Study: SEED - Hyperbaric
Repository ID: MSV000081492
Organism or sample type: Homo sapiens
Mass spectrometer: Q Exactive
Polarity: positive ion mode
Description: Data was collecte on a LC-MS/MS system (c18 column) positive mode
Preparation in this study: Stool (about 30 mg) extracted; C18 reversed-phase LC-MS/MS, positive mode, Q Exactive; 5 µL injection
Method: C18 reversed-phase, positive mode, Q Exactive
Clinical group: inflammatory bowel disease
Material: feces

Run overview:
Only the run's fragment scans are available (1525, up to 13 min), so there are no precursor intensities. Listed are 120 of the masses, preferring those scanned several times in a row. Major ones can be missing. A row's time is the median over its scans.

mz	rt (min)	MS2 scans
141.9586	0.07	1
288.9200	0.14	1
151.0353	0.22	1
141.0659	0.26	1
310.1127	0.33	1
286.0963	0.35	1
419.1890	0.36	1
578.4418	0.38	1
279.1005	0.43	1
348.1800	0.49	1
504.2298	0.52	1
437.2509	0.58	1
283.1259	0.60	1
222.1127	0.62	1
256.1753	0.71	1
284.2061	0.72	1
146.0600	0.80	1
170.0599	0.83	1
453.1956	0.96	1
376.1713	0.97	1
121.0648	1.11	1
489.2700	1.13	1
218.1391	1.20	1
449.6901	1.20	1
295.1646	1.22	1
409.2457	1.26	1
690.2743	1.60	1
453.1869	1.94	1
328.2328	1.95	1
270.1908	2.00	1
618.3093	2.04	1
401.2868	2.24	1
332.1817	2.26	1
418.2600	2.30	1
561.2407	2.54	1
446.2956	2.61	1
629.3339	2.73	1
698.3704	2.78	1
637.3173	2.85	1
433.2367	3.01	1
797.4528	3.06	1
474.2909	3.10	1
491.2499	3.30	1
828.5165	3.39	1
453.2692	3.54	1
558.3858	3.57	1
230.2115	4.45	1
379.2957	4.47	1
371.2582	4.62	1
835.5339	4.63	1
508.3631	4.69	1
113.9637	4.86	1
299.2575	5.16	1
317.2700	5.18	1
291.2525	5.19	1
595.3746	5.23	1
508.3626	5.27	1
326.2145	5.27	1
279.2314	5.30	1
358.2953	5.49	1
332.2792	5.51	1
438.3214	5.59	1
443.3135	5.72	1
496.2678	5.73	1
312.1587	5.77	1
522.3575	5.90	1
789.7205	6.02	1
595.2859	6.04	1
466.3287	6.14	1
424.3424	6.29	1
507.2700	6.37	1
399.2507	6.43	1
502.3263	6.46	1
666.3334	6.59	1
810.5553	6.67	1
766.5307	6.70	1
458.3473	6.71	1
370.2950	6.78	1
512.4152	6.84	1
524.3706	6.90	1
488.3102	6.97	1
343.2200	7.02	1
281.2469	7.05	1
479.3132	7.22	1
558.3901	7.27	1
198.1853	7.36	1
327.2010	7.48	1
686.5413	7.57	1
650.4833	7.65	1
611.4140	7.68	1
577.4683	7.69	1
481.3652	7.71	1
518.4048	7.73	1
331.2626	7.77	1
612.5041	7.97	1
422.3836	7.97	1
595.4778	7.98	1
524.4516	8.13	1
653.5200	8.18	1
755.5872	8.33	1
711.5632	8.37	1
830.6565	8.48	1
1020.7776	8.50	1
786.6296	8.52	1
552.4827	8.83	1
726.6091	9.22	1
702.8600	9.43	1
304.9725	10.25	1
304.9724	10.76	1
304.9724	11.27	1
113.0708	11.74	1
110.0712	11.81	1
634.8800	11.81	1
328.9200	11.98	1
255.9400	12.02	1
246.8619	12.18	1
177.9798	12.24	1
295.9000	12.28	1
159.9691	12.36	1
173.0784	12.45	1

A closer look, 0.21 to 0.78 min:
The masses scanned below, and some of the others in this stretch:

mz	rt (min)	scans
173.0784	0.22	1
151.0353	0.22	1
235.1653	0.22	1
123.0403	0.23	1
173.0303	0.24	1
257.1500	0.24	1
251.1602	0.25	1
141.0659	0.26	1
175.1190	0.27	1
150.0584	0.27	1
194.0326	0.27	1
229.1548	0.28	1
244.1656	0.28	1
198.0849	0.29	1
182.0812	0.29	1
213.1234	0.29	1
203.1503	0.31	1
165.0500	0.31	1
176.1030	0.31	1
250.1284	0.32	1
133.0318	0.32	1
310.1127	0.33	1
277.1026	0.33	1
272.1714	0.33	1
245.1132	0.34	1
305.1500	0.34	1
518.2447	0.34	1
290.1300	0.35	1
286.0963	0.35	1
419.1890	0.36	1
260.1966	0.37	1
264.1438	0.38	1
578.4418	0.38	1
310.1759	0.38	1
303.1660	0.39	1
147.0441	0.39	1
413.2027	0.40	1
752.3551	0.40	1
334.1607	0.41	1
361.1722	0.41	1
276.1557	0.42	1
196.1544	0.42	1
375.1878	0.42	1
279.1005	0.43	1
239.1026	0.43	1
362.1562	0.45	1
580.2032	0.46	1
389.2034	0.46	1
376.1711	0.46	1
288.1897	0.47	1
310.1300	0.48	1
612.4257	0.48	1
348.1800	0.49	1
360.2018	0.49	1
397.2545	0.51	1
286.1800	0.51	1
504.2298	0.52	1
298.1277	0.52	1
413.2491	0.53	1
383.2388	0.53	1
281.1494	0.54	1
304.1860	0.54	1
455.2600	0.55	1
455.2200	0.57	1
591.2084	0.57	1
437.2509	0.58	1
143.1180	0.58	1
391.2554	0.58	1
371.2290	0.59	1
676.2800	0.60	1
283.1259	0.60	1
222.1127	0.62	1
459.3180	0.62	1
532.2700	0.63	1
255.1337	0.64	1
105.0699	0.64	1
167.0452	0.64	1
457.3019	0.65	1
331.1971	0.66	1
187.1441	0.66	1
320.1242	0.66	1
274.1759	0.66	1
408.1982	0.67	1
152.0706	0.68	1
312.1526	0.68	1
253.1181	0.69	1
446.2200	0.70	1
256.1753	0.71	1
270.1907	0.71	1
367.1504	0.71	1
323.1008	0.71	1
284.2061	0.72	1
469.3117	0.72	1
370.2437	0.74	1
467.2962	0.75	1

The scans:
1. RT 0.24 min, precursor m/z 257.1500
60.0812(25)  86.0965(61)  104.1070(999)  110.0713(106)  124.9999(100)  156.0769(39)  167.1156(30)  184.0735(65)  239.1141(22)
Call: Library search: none. Formula candidates: C12H21N2O4+, score 0.13. Low-mass fragments fit 110.0713 C5H8N3+, 104.1070 C5H14NO+, 86.0965 C5H12N+.

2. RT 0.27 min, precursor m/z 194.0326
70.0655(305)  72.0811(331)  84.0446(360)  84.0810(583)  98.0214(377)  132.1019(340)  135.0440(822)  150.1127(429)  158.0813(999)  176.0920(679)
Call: Ion formula probably C6H9KN3O2+. Another ion of the same compound would help confirm this.

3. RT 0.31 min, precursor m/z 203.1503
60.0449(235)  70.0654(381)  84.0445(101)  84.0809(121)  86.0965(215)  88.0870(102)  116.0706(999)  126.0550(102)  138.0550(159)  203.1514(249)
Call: Likely formula C8H18N4O2 ([M+H]+, ion C8H19N4O2+). (p = 0.74). Likely class: Carboxylic acids and derivatives.
Fragment ions:
m/z 60.0449 C2H6NO+ (loss of C6H13N3O)
m/z 70.0654 C4H8N+ (loss of C4H11N3O2)
m/z 84.0445 C4H6NO+ (loss of C4H13N3O)
m/z 84.0809 C5H10N+ (loss of C3H9N3O2)
m/z 86.0965 C5H12N+ (loss of C3H7N3O2)
m/z 88.0870 C3H10N3+ (loss of C5H9NO2)
m/z 116.0706 C5H10NO2+ (loss of C3H9N3)
m/z 203.1514 precursor
Structure candidates for C8H18N4O2 [M+H]+, most likely first:
27% Symmetric dimethylarginine, CN=C(NC)NCCCC(N)C(=O)O
73% something else

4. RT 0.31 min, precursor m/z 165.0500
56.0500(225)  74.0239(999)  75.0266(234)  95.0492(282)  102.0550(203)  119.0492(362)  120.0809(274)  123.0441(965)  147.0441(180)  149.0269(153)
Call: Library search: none. No formula scored well. Low-mass fragments fit 102.0550 C4H8NO2+, 74.0239 C2H4NO2+.

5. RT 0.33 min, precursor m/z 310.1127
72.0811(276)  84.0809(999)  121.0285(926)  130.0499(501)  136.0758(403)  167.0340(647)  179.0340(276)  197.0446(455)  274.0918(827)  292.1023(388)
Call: Tentatively N-acetylneuraminate, CC(=O)NC1C(O)CC(O)(C(=O)O)OC1C(O)C(O)CO (C11H19NO9, [M+H]+). (p = 0.65).
Fragment ions:
m/z 72.0811 C4H10N+
m/z 84.0809 C5H10N+
m/z 121.0285 C7H5O2+
m/z 130.0499 C5H8NO3+ (loss of C6H12O6)
m/z 136.0758 C8H10NO+
m/z 167.0340 C8H7O4+
m/z 179.0340 C9H7O4+
m/z 197.0446 C9H9O5+
m/z 274.0918 C11H16NO7+ (loss of 2 H2O)
m/z 292.1023 C11H18NO8+ (loss of H2O)
Structure candidates for C11H19NO9 [M+H]+, most likely first:
65% N-acetylneuraminate, CC(=O)NC1C(O)CC(O)(C(=O)O)OC1C(O)C(O)CO
6% Aceneuramic acid, CC(=O)NC(C(O)CC(=O)C(=O)O)C(O)C(O)C(O)CO
29% something else

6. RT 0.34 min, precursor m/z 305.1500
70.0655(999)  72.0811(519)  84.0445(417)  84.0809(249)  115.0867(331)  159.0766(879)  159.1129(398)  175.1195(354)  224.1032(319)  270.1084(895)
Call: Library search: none. No formula scored well. Low-mass fragments fit 159.1129 C7H15N2O2+, 159.0766 C6H11N2O3+, 115.0867 C5H11N2O+, 84.0809 C5H10N+, 84.0445 C4H6NO+, 72.0811 C4H10N+, 70.0655 C4H8N+.

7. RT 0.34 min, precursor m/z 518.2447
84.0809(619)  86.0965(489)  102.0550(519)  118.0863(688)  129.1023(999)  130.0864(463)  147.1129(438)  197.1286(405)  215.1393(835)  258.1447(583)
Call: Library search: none. No formula scored well. Low-mass fragments fit 147.1129 C6H15N2O2+, 130.0864 C6H12NO2+, 129.1023 C6H13N2O+, 118.0863 C5H12NO2+, 102.0550 C4H8NO2+, 86.0965 C5H12N+, 84.0809 C5H10N+.

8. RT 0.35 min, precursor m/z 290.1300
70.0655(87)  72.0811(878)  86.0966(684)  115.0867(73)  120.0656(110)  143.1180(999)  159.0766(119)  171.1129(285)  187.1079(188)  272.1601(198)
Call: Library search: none. No formula scored well. Low-mass fragments fit 171.1129 C8H15N2O2+, 159.0766 C6H11N2O3+, 143.1180 C7H15N2O+, 115.0867 C5H11N2O+, 86.0966 C5H12N+, 72.0811 C4H10N+, 70.0655 C4H8N+.

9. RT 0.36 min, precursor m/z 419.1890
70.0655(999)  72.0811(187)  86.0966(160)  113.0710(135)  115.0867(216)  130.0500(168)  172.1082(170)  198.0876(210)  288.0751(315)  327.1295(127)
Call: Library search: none. No formula scored well. Low-mass fragments fit 172.1082 C7H14N3O2+, 130.0500 C5H8NO3+, 115.0867 C5H11N2O+, 113.0710 C5H9N2O+, 86.0966 C5H12N+, 72.0811 C4H10N+, 70.0655 C4H8N+.

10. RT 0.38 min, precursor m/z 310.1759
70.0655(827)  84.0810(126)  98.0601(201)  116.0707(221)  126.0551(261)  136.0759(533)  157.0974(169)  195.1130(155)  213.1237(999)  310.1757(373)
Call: [M+H]+ of C15H23N3O4; probably Pro-Pro-Pro, O=C(O)C1CCCN1C(=O)C1CCCN1C(=O)C1CCCN1 or a near isomer. (p = 0.70).
Fragment ions:
m/z 70.0655 C4H8N+
m/z 84.0810 C5H10N+
m/z 98.0601 C5H8NO+
m/z 116.0707 C5H10NO2+ (loss of C10H14N2O2)
m/z 126.0551 C6H8NO2+ (loss of C9H16N2O2)
m/z 136.0759 C8H10NO+ (loss of C7H14N2O3)
m/z 157.0974 C7H13N2O2+ (loss of C8H11NO2)
m/z 195.1130 C10H15N2O2+ (loss of C5H9NO2)
m/z 213.1237 C10H17N2O3+ (loss of C5H7NO)
m/z 310.1757 precursor

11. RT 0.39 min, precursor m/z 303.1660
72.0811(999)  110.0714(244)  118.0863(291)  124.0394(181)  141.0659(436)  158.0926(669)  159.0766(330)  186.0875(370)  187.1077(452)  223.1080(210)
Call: [M+H]+ of C12H22N4O5; a weak lead is Asn-Ala-Val, CC(NC(=O)C(N)CC(N)=O)C(=O)NC(C(=O)O)C(C)C or something close to it. (p = 0.61).
Fragment ions:
m/z 72.0811 C4H10N+
m/z 110.0714 C5H8N3+ (loss of C7H15NO5)
m/z 118.0863 C5H12NO2+ (loss of C7H11N3O3)
m/z 124.0394 C6H6NO2+ (loss of C6H17N3O3)
m/z 141.0659 C6H9N2O2+ (loss of C6H14N2O3)
m/z 158.0926 C6H12N3O2+ (loss of C6H11NO3)
m/z 159.0766 C6H11N2O3+ (loss of C6H12N2O2)
m/z 186.0875 C7H12N3O3+ (loss of C5H11NO2)
m/z 187.1077 C8H15N2O3+ (loss of C4H8N2O2)
m/z 223.1080 C11H15N2O3+

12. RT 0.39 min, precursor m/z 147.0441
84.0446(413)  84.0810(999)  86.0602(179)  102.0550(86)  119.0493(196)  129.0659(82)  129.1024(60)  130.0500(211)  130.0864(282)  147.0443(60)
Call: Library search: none. No formula scored well. Mass differences fit CO to 119.0493. Low-mass fragments fit 86.0602 C4H8NO+, 84.0810 C5H10N+, 84.0446 C4H6NO+.

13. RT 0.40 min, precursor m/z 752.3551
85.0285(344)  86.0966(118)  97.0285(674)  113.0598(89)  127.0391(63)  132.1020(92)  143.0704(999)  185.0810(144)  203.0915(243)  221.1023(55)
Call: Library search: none. Formula candidates: C30H58NO20+, score 0.54. Under C30H58NO20+: peaks explained: 221.1023 C9H17O6+, 203.0915 C9H15O5+, 185.0810 C9H13O4+, 143.0704 C7H11O3+, 127.0391 C6H7O3+, 113.0598 C6H9O2+, 97.0285 C5H5O2+, 85.0285 C4H5O2+.

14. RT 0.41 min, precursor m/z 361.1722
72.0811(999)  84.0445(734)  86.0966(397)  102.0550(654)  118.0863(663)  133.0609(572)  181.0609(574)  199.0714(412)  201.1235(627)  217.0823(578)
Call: [M+H]+ of C14H24N4O7; a weak lead is Glu-Asn-Val, CC(C)C(NC(=O)C(CC(N)=O)NC(=O)C(N)CCC(=O)O)C(=O)O or something close to it. (p = 0.51).
Fragment ions:
m/z 72.0811 C4H10N+
m/z 84.0445 C4H6NO+
m/z 86.0966 C5H12N+
m/z 102.0550 C4H8NO2+
m/z 118.0863 C5H12NO2+
m/z 133.0609 C4H9N2O3+
m/z 181.0609 C8H9N2O3+ (loss of C6H16N2O4)
m/z 199.0714 C8H11N2O4+ (loss of C6H14N2O3)
m/z 201.1235 C9H17N2O3+ (loss of C5H8N2O4)
m/z 217.0823 C8H13N2O5+ (loss of C6H12N2O2)

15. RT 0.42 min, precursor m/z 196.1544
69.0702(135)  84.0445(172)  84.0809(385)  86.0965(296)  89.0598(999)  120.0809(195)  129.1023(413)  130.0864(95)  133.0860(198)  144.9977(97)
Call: Ion formula probably C8H22NO4+. The call may need more than this one scan. (p = 0.78).
Fragment ions:
m/z 69.0702 C5H9+
m/z 89.0598 C4H9O2+
m/z 133.0860 C6H13O3+

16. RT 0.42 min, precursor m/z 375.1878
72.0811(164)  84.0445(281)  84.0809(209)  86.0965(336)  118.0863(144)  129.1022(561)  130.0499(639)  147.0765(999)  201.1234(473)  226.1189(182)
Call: [M+H]+ of C15H26N4O7; a weak lead is Leu-Asp-Gln, CC(C)CC(N)C(=O)NC(CC(=O)O)C(=O)NC(CCC(N)=O)C(=O)O or something close to it. (p = 0.50).
Fragment ions:
m/z 72.0811 C4H10N+
m/z 84.0445 C4H6NO+
m/z 84.0809 C5H10N+
m/z 86.0965 C5H12N+
m/z 118.0863 C5H12NO2+
m/z 129.1022 C6H13N2O+
m/z 130.0499 C5H8NO3+
m/z 147.0765 C5H11N2O3+
m/z 201.1234 C9H17N2O3+ (loss of C6H10N2O4)
m/z 226.1189 C10H16N3O3+ (loss of C5H11NO4)

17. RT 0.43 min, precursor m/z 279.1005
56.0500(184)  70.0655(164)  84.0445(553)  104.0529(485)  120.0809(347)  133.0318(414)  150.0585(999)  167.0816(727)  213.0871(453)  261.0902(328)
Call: [M+H]+ of C10H18N2O5S; a weak lead is Glu-Met, CSCCC(NC(=O)C(N)CCC(=O)O)C(=O)O or something close to it. (p = 0.52). Likely class: Carboxylic acids and derivatives.
Fragment ions:
m/z 56.0500 C3H6N+
m/z 70.0655 C4H8N+
m/z 84.0445 C4H6NO+ (loss of C6H13NO4S)
m/z 104.0529 C4H10NS+ (loss of C6H9NO5)
m/z 120.0809 C8H10N+
m/z 133.0318 C5H9O2S+ (loss of C5H10N2O3)
m/z 150.0585 C5H12NO2S+ (loss of C5H7NO3)
m/z 167.0816 C8H11N2O2+
m/z 213.0871 C9H13N2O4+
m/z 261.0902 C10H17N2O4S+ (loss of H2O)

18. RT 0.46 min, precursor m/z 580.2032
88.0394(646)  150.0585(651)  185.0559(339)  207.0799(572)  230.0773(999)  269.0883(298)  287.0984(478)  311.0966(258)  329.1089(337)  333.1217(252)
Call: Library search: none. No formula scored well. Low-mass fragments fit 88.0394 C3H6NO2+.

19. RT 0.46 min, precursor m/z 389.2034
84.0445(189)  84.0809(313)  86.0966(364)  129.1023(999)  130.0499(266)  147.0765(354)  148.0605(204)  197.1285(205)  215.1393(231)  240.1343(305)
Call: [M+H]+ of C16H28N4O7; a weak lead is Gln-Leu-Glu, CC(C)CC(NC(=O)C(N)CCC(N)=O)C(=O)NC(CCC(=O)O)C(=O)O or something close to it. (p = 0.52). Likely class: Polypeptides.
Fragment ions:
m/z 84.0445 C4H6NO+
m/z 84.0809 C5H10N+
m/z 86.0966 C5H12N+
m/z 129.1023 C6H13N2O+
m/z 130.0499 C5H8NO3+
m/z 147.0765 C5H11N2O3+
m/z 148.0605 C5H10NO4+
m/z 197.1285 C10H17N2O2+ (loss of C6H12N2O5)
m/z 215.1393 C10H19N2O3+ (loss of C6H10N2O4)
m/z 240.1343 C11H18N3O3+ (loss of C5H11NO4)

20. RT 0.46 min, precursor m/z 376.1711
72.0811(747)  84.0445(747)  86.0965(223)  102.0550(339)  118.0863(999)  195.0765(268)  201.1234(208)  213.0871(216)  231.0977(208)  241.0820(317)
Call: [M+H]+ of C15H25N3O8; a weak lead is Glu-Glu-Val, CC(C)C(NC(=O)C(CCC(=O)O)NC(=O)C(N)CCC(=O)O)C(=O)O or something close to it. (p = 0.57).
Fragment ions:
m/z 72.0811 C4H10N+
m/z 84.0445 C4H6NO+
m/z 86.0965 C5H12N+
m/z 102.0550 C4H8NO2+
m/z 118.0863 C5H12NO2+
m/z 195.0765 C9H11N2O3+ (loss of C6H15NO5)
m/z 201.1234 C9H17N2O3+ (loss of C6H9NO5)
m/z 213.0871 C9H13N2O4+ (loss of C6H13NO4)
m/z 231.0977 C9H15N2O5+ (loss of C6H11NO3)
m/z 241.0820 C10H13N2O5+ (loss of C5H13NO3)

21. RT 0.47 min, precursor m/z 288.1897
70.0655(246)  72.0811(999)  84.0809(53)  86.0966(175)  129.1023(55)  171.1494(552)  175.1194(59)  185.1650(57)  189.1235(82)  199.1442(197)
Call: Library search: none. No formula scored well. Low-mass fragments fit 86.0966 C5H12N+, 84.0809 C5H10N+, 72.0811 C4H10N+, 70.0655 C4H8N+.

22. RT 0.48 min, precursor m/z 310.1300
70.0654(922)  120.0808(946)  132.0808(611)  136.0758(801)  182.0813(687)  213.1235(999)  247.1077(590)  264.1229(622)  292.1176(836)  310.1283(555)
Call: Ion formula probably C15H20NO6+. (p = 0.80).
Fragment ions:
m/z 70.0654 C4H8N+
m/z 120.0808 C8H10N+ (loss of C7H10O6)
m/z 132.0808 C9H10N+ (loss of C6H10O6)
m/z 136.0758 C8H10NO+ (loss of C7H10O5)
m/z 182.0813 C9H12NO3+ (loss of C6H8O3)
m/z 264.1229 C14H18NO4+ (loss of CH2O2)
m/z 292.1176 C15H18NO5+ (loss of H2O)
m/z 310.1283 precursor

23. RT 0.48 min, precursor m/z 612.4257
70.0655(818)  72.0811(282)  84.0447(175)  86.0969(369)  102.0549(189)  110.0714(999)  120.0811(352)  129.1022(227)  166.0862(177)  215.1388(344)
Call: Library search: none. No formula scored well. Low-mass fragments fit 129.1022 C6H13N2O+, 120.0811 C8H10N+, 110.0714 C5H8N3+, 102.0549 C4H8NO2+, 86.0969 C5H12N+, 84.0447 C4H6NO+, 72.0811 C4H10N+, 70.0655 C4H8N+.

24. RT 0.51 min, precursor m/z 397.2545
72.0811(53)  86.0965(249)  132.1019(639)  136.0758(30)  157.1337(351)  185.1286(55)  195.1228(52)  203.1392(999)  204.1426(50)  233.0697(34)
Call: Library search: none. No formula scored well. Low-mass fragments fit 157.1337 C8H17N2O+, 132.1019 C6H14NO2+, 86.0965 C5H12N+, 72.0811 C4H10N+.

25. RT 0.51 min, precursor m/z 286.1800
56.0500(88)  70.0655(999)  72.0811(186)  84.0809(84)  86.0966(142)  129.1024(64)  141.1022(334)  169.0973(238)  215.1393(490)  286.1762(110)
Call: Ion formula probably C18H24NO2+. The call may need more than this one scan. (p = 0.52).
Fragment ions:
m/z 56.0500 C3H6N+
m/z 70.0655 C4H8N+
m/z 72.0811 C4H10N+
m/z 84.0809 C5H10N+
m/z 86.0966 C5H12N+

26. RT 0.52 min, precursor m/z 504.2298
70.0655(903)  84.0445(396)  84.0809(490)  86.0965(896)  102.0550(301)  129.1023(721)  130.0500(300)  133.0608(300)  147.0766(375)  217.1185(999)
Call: Ion formula probably C20H34N5O10+. The call may need more than this one scan. (p = 0.64).
Fragment ions:
m/z 70.0655 C4H8N+
m/z 84.0445 C4H6NO+
m/z 84.0809 C5H10N+
m/z 86.0965 C5H12N+
m/z 102.0550 C4H8NO2+
m/z 129.1023 C6H13N2O+
m/z 130.0500 C5H8NO3+
m/z 133.0608 C4H9N2O3+
m/z 147.0766 C5H11N2O3+
m/z 217.1185 C9H17N2O4+

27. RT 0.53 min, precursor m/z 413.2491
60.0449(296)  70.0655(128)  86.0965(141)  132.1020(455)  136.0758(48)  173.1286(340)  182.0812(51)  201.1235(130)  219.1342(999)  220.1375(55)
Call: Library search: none. Formula candidates: C17H37N2O9+, score 0.12. Low-mass fragments fit 173.1286 C8H17N2O2+, 132.1020 C6H14NO2+, 86.0965 C5H12N+, 70.0655 C4H8N+, 60.0449 C2H6NO+.

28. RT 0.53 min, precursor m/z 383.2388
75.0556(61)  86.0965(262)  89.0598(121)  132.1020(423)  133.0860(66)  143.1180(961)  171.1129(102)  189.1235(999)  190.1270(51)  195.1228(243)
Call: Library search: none. Formula candidates: C16H35N2O8+, score 0.09. Low-mass fragments fit 171.1129 C8H15N2O2+, 143.1180 C7H15N2O+, 133.0860 C6H13O3+, 132.1020 C6H14NO2+, 89.0598 C4H9O2+, 86.0965 C5H12N+, 75.0556 C2H7N2O+.

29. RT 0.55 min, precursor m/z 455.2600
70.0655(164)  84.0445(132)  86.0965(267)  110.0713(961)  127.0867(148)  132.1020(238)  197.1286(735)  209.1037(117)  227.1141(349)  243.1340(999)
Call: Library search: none. No formula scored well. Low-mass fragments fit 132.1020 C6H14NO2+, 127.0867 C6H11N2O+, 110.0713 C5H8N3+, 86.0965 C5H12N+, 84.0445 C4H6NO+, 70.0655 C4H8N+.

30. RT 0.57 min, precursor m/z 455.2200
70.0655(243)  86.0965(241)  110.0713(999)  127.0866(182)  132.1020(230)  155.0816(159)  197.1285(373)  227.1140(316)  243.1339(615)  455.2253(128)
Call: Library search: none. No formula scored well. Low-mass fragments fit 155.0816 C7H11N2O2+, 132.1020 C6H14NO2+, 127.0866 C6H11N2O+, 110.0713 C5H8N3+, 86.0965 C5H12N+, 70.0655 C4H8N+.

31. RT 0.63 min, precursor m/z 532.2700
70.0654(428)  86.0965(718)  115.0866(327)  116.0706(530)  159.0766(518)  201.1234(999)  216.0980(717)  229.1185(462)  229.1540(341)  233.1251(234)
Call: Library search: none. No formula scored well. Low-mass fragments fit 159.0766 C6H11N2O3+, 116.0706 C5H10NO2+, 115.0866 C5H11N2O+, 86.0965 C5H12N+, 70.0654 C4H8N+.

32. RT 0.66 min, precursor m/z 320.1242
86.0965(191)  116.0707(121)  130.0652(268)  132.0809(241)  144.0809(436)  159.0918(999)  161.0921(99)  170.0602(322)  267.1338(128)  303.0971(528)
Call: [M+H]+ of C15H17N3O5; probably Tryptophyl-Aspartate, NC(Cc1c[nH]c2ccccc12)C(=O)NC(CC(=O)O)C(=O)O or a near isomer. (p = 0.71). Likely class: Carboxylic acids and derivatives.
Fragment ions:
m/z 86.0965 C5H12N+
m/z 116.0707 C5H10NO2+
m/z 130.0652 C9H8N+ (loss of C6H10N2O5)
m/z 132.0809 C9H10N+ (loss of C6H8N2O5)
m/z 144.0809 C10H10N+ (loss of C5H8N2O5)
m/z 159.0918 C10H11N2+ (loss of C5H7NO5)
m/z 161.0921 C6H13N2O3+ (loss of C9H5NO2)
m/z 170.0602 C11H8NO+ (loss of C4H10N2O4)
m/z 303.0971 C15H15N2O5+ (loss of NH3)

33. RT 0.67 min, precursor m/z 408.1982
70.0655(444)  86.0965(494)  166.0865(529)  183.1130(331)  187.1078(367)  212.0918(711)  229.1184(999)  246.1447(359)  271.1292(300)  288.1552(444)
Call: Likely formula C16H29N3O9 ([M+H]+, ion C16H30N3O9+). (p = 0.75).
Fragment ions:
m/z 70.0655 C4H8N+
m/z 86.0965 C5H12N+
m/z 166.0865 C9H12NO2+
m/z 183.1130 C9H15N2O2+
m/z 187.1078 C8H15N2O3+
m/z 212.0918 C10H14NO4+ (loss of C6H16N2O5)
m/z 229.1184 C10H17N2O4+ (loss of C6H13NO5)
m/z 246.1447 C10H20N3O4+ (loss of C6H10O5)
m/z 271.1292 C12H19N2O5+ (loss of C4H11NO4)
m/z 288.1552 C12H22N3O5+ (loss of C4H8O4)

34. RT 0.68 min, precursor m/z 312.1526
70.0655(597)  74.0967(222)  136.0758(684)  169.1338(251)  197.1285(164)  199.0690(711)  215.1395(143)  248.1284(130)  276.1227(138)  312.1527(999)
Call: Likely formula C12H23N3O5 ([M+Na]+, ion C12H23N3NaO5+). A better scan would help confirm this. (p = 0.89).
Fragment ions:
m/z 70.0655 C4H8N+
m/z 74.0967 C4H12N+
m/z 136.0758 C8H10NO+
m/z 169.1338 C9H17N2O+ (loss of C3H6NNaO4)
m/z 197.1285 C10H17N2O2+ (loss of C2H6NNaO3)
m/z 199.0690 C6H12N2NaO4+ (loss of C6H11NO)
m/z 215.1395 C10H19N2O3+ (loss of C2H4NNaO2)
m/z 312.1527 precursor

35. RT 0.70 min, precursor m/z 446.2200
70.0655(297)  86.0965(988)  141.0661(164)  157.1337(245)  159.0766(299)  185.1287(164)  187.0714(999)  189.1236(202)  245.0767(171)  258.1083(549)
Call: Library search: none. No formula scored well. Low-mass fragments fit 159.0766 C6H11N2O3+, 157.1337 C8H17N2O+, 141.0661 C6H9N2O2+, 86.0965 C5H12N+, 70.0655 C4H8N+.

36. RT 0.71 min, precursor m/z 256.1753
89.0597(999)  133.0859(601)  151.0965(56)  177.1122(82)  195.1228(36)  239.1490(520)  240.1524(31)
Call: Likely pentaethylene glycol, OCCOCCOCCOCCOCCO (C10H22O6, [M+NH4]+). (p = 0.78). Likely class: Organooxygen compounds.
Fragment ions:
m/z 89.0597 C4H9O2+ (piece *CCOCCO)
m/z 133.0859 C6H13O3+ (piece *CCOCCOCCO)
m/z 151.0965 C6H15O4+ (piece *OCCOCCOCCO)
m/z 177.1122 C8H17O4+ (piece *CCOCCOCCOCCO)
m/z 239.1490 C10H23O6+ (loss of NH3)
Structure candidates for C10H22O6 [M+NH4]+, most likely first:
78% pentaethylene glycol, OCCOCCOCCOCCOCCO
22% something else

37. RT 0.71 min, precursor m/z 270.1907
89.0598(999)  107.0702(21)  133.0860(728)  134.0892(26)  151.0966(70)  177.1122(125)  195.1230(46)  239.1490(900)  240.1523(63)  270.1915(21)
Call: Tentatively 2,5,8,11,14-Pentaoxahexadecan-16-ol, COCCOCCOCCOCCOCCO (C11H24O6, [M+NH4]+). (p = 0.60). Likely class: Organooxygen compounds.
Fragment ions:
m/z 89.0598 C4H9O2+
m/z 133.0860 C6H13O3+
m/z 151.0966 C6H15O4+ (loss of C5H13NO2)
m/z 177.1122 C8H17O4+
m/z 195.1230 C8H19O5+ (loss of C3H9NO)
m/z 239.1490 C10H23O6+ (loss of CH5N)
m/z 270.1915 precursor
Structure candidates for C11H24O6 [M+NH4]+, most likely first:
60% 2,5,8,11,14-Pentaoxahexadecan-16-ol, COCCOCCOCCOCCOCCO
40% something else

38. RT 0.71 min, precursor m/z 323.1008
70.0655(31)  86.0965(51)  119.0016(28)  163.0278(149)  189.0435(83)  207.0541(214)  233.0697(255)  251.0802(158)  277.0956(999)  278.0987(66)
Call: Reads as metal adduct ion. (p = 0.51)

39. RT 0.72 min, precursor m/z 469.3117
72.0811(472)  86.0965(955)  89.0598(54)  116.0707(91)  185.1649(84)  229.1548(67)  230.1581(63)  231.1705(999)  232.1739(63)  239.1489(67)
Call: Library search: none. Formula candidates: C21H45N2O9+, score 0.27. Low-mass fragments fit 116.0707 C5H10NO2+, 89.0598 C4H9O2+, 86.0965 C5H12N+, 72.0811 C4H10N+.

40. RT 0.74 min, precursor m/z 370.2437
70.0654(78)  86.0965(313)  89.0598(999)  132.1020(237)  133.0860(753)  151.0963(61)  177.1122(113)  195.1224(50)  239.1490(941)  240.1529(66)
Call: Ion formula probably C16H36NO8+. Another ion of the same compound would help confirm this. (p = 0.85).
Fragment ions:
m/z 70.0654 C4H8N+
m/z 86.0965 C5H12N+
m/z 89.0598 C4H9O2+
m/z 132.1020 C6H14NO2+
m/z 133.0860 C6H13O3+
m/z 151.0963 C6H15O4+
m/z 177.1122 C8H17O4+ (loss of C8H19NO4)
m/z 195.1224 C8H19O5+ (loss of C8H17NO3)
m/z 239.1490 C10H23O6+ (loss of C6H13NO2)

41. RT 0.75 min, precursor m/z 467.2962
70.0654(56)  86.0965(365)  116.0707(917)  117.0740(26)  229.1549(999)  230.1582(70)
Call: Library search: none. Formula candidates: C21H43N2O9+, score 0.51. Under C21H43N2O9+: fragment formulas: 229.1549 C11H21N2O3+, 116.0707 C5H10NO2+, 86.0965 C5H12N+, 70.0654 C4H8N+.

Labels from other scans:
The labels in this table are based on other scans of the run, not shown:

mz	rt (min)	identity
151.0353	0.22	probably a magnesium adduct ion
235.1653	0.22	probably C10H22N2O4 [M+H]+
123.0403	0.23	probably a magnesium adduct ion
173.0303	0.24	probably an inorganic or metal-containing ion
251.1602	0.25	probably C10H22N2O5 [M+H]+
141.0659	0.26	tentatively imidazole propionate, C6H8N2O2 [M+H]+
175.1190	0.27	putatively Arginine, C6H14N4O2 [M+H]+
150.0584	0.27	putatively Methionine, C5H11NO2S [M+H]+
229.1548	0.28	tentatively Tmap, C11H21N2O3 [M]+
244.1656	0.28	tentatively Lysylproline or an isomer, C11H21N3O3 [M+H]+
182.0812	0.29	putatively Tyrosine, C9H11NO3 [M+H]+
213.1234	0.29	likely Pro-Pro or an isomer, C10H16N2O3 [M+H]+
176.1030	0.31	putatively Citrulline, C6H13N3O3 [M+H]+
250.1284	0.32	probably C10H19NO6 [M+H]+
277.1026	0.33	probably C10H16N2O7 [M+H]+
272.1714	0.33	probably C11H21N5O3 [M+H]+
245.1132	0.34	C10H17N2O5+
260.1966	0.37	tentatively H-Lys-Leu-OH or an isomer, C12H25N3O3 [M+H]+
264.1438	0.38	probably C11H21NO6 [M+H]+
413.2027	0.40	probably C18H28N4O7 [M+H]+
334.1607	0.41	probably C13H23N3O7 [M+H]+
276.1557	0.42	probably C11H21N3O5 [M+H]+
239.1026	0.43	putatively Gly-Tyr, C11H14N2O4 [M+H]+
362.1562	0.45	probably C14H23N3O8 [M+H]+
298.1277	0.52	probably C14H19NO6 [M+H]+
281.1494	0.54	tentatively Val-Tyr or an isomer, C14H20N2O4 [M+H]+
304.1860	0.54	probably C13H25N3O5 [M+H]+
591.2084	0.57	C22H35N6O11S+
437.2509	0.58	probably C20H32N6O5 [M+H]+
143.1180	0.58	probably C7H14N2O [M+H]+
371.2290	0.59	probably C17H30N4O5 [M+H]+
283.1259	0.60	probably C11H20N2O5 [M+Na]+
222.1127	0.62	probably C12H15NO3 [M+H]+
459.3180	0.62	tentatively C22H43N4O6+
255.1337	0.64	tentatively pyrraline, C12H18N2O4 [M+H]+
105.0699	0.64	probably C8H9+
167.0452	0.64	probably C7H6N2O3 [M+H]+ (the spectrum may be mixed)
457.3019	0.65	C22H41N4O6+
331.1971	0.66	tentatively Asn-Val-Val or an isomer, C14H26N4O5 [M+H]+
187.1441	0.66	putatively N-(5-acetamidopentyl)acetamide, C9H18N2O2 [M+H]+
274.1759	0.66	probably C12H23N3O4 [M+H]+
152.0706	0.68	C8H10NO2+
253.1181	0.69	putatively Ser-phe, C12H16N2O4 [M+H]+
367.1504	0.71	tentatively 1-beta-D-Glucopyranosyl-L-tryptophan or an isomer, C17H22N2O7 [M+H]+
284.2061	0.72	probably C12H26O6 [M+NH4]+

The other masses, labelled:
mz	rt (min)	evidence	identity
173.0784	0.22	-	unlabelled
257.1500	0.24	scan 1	unlabelled
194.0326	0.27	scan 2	tentatively C6H9KN3O2+
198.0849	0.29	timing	probably [M+Na]+ of the molecule that gives 176.1030 (putatively Citrulline)
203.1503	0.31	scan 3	probably C8H18N4O2 [M+H]+
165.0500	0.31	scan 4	unlabelled
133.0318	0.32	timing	probably [M+H-NH3]+ of the molecule that gives 150.0584 (putatively Methionine)
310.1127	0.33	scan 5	tentatively N-acetylneuraminate, C11H19NO9 [M+H]+
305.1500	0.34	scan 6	unlabelled
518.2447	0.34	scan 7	unlabelled
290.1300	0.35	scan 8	unlabelled
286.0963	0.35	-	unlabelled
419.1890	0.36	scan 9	unlabelled
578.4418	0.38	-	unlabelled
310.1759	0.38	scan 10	likely Pro-Pro-Pro or an isomer, C15H23N3O4 [M+H]+
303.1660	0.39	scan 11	tentatively Asn-Ala-Val or an isomer, C12H22N4O5 [M+H]+
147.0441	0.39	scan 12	unlabelled
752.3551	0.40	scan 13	unlabelled
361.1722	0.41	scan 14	tentatively Glu-Asn-Val or an isomer, C14H24N4O7 [M+H]+
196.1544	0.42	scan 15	tentatively C8H22NO4+
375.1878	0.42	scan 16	tentatively Leu-Asp-Gln or an isomer, C15H26N4O7 [M+H]+
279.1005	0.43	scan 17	tentatively Glu-Met or an isomer, C10H18N2O5S [M+H]+
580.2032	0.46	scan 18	unlabelled
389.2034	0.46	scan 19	tentatively Gln-Leu-Glu or an isomer, C16H28N4O7 [M+H]+
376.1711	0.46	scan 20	tentatively Glu-Glu-Val or an isomer, C15H25N3O8 [M+H]+
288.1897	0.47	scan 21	unlabelled
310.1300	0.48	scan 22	tentatively C15H20NO6+
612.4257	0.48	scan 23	unlabelled
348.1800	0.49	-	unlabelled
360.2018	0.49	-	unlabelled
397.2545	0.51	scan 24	unlabelled
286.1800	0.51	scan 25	tentatively C18H24NO2+
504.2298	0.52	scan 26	tentatively C20H34N5O10+
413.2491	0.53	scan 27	unlabelled
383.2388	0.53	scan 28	unlabelled
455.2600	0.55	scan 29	unlabelled
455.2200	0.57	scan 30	unlabelled
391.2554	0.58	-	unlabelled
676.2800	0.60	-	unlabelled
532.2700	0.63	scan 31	unlabelled
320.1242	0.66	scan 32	likely Tryptophyl-Aspartate or an isomer, C15H17N3O5 [M+H]+
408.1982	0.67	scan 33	probably C16H29N3O9 [M+H]+
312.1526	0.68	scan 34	probably C12H23N3O5 [M+Na]+
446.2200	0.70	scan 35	unlabelled
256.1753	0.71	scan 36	likely pentaethylene glycol, C10H22O6 [M+NH4]+, usually a lab contaminant
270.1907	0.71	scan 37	tentatively 2,5,8,11,14-Pentaoxahexadecan-16-ol, C11H24O6 [M+NH4]+, usually a lab contaminant
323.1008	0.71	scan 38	probably a metal adduct ion
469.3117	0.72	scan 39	unlabelled
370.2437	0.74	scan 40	tentatively C16H36NO8+
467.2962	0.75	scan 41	unlabelled

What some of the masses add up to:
- At 0.27 min, 2 masses probably come from one molecule, putatively Methionine (C5H11NO2S): 150.0584 [M+H]+ and 133.0318 [M+H-NH3]+.
- At 0.31 min, 2 masses probably come from one molecule, putatively Citrulline (C6H13N3O3): 176.1030 [M+H]+ and 198.0849 [M+Na]+.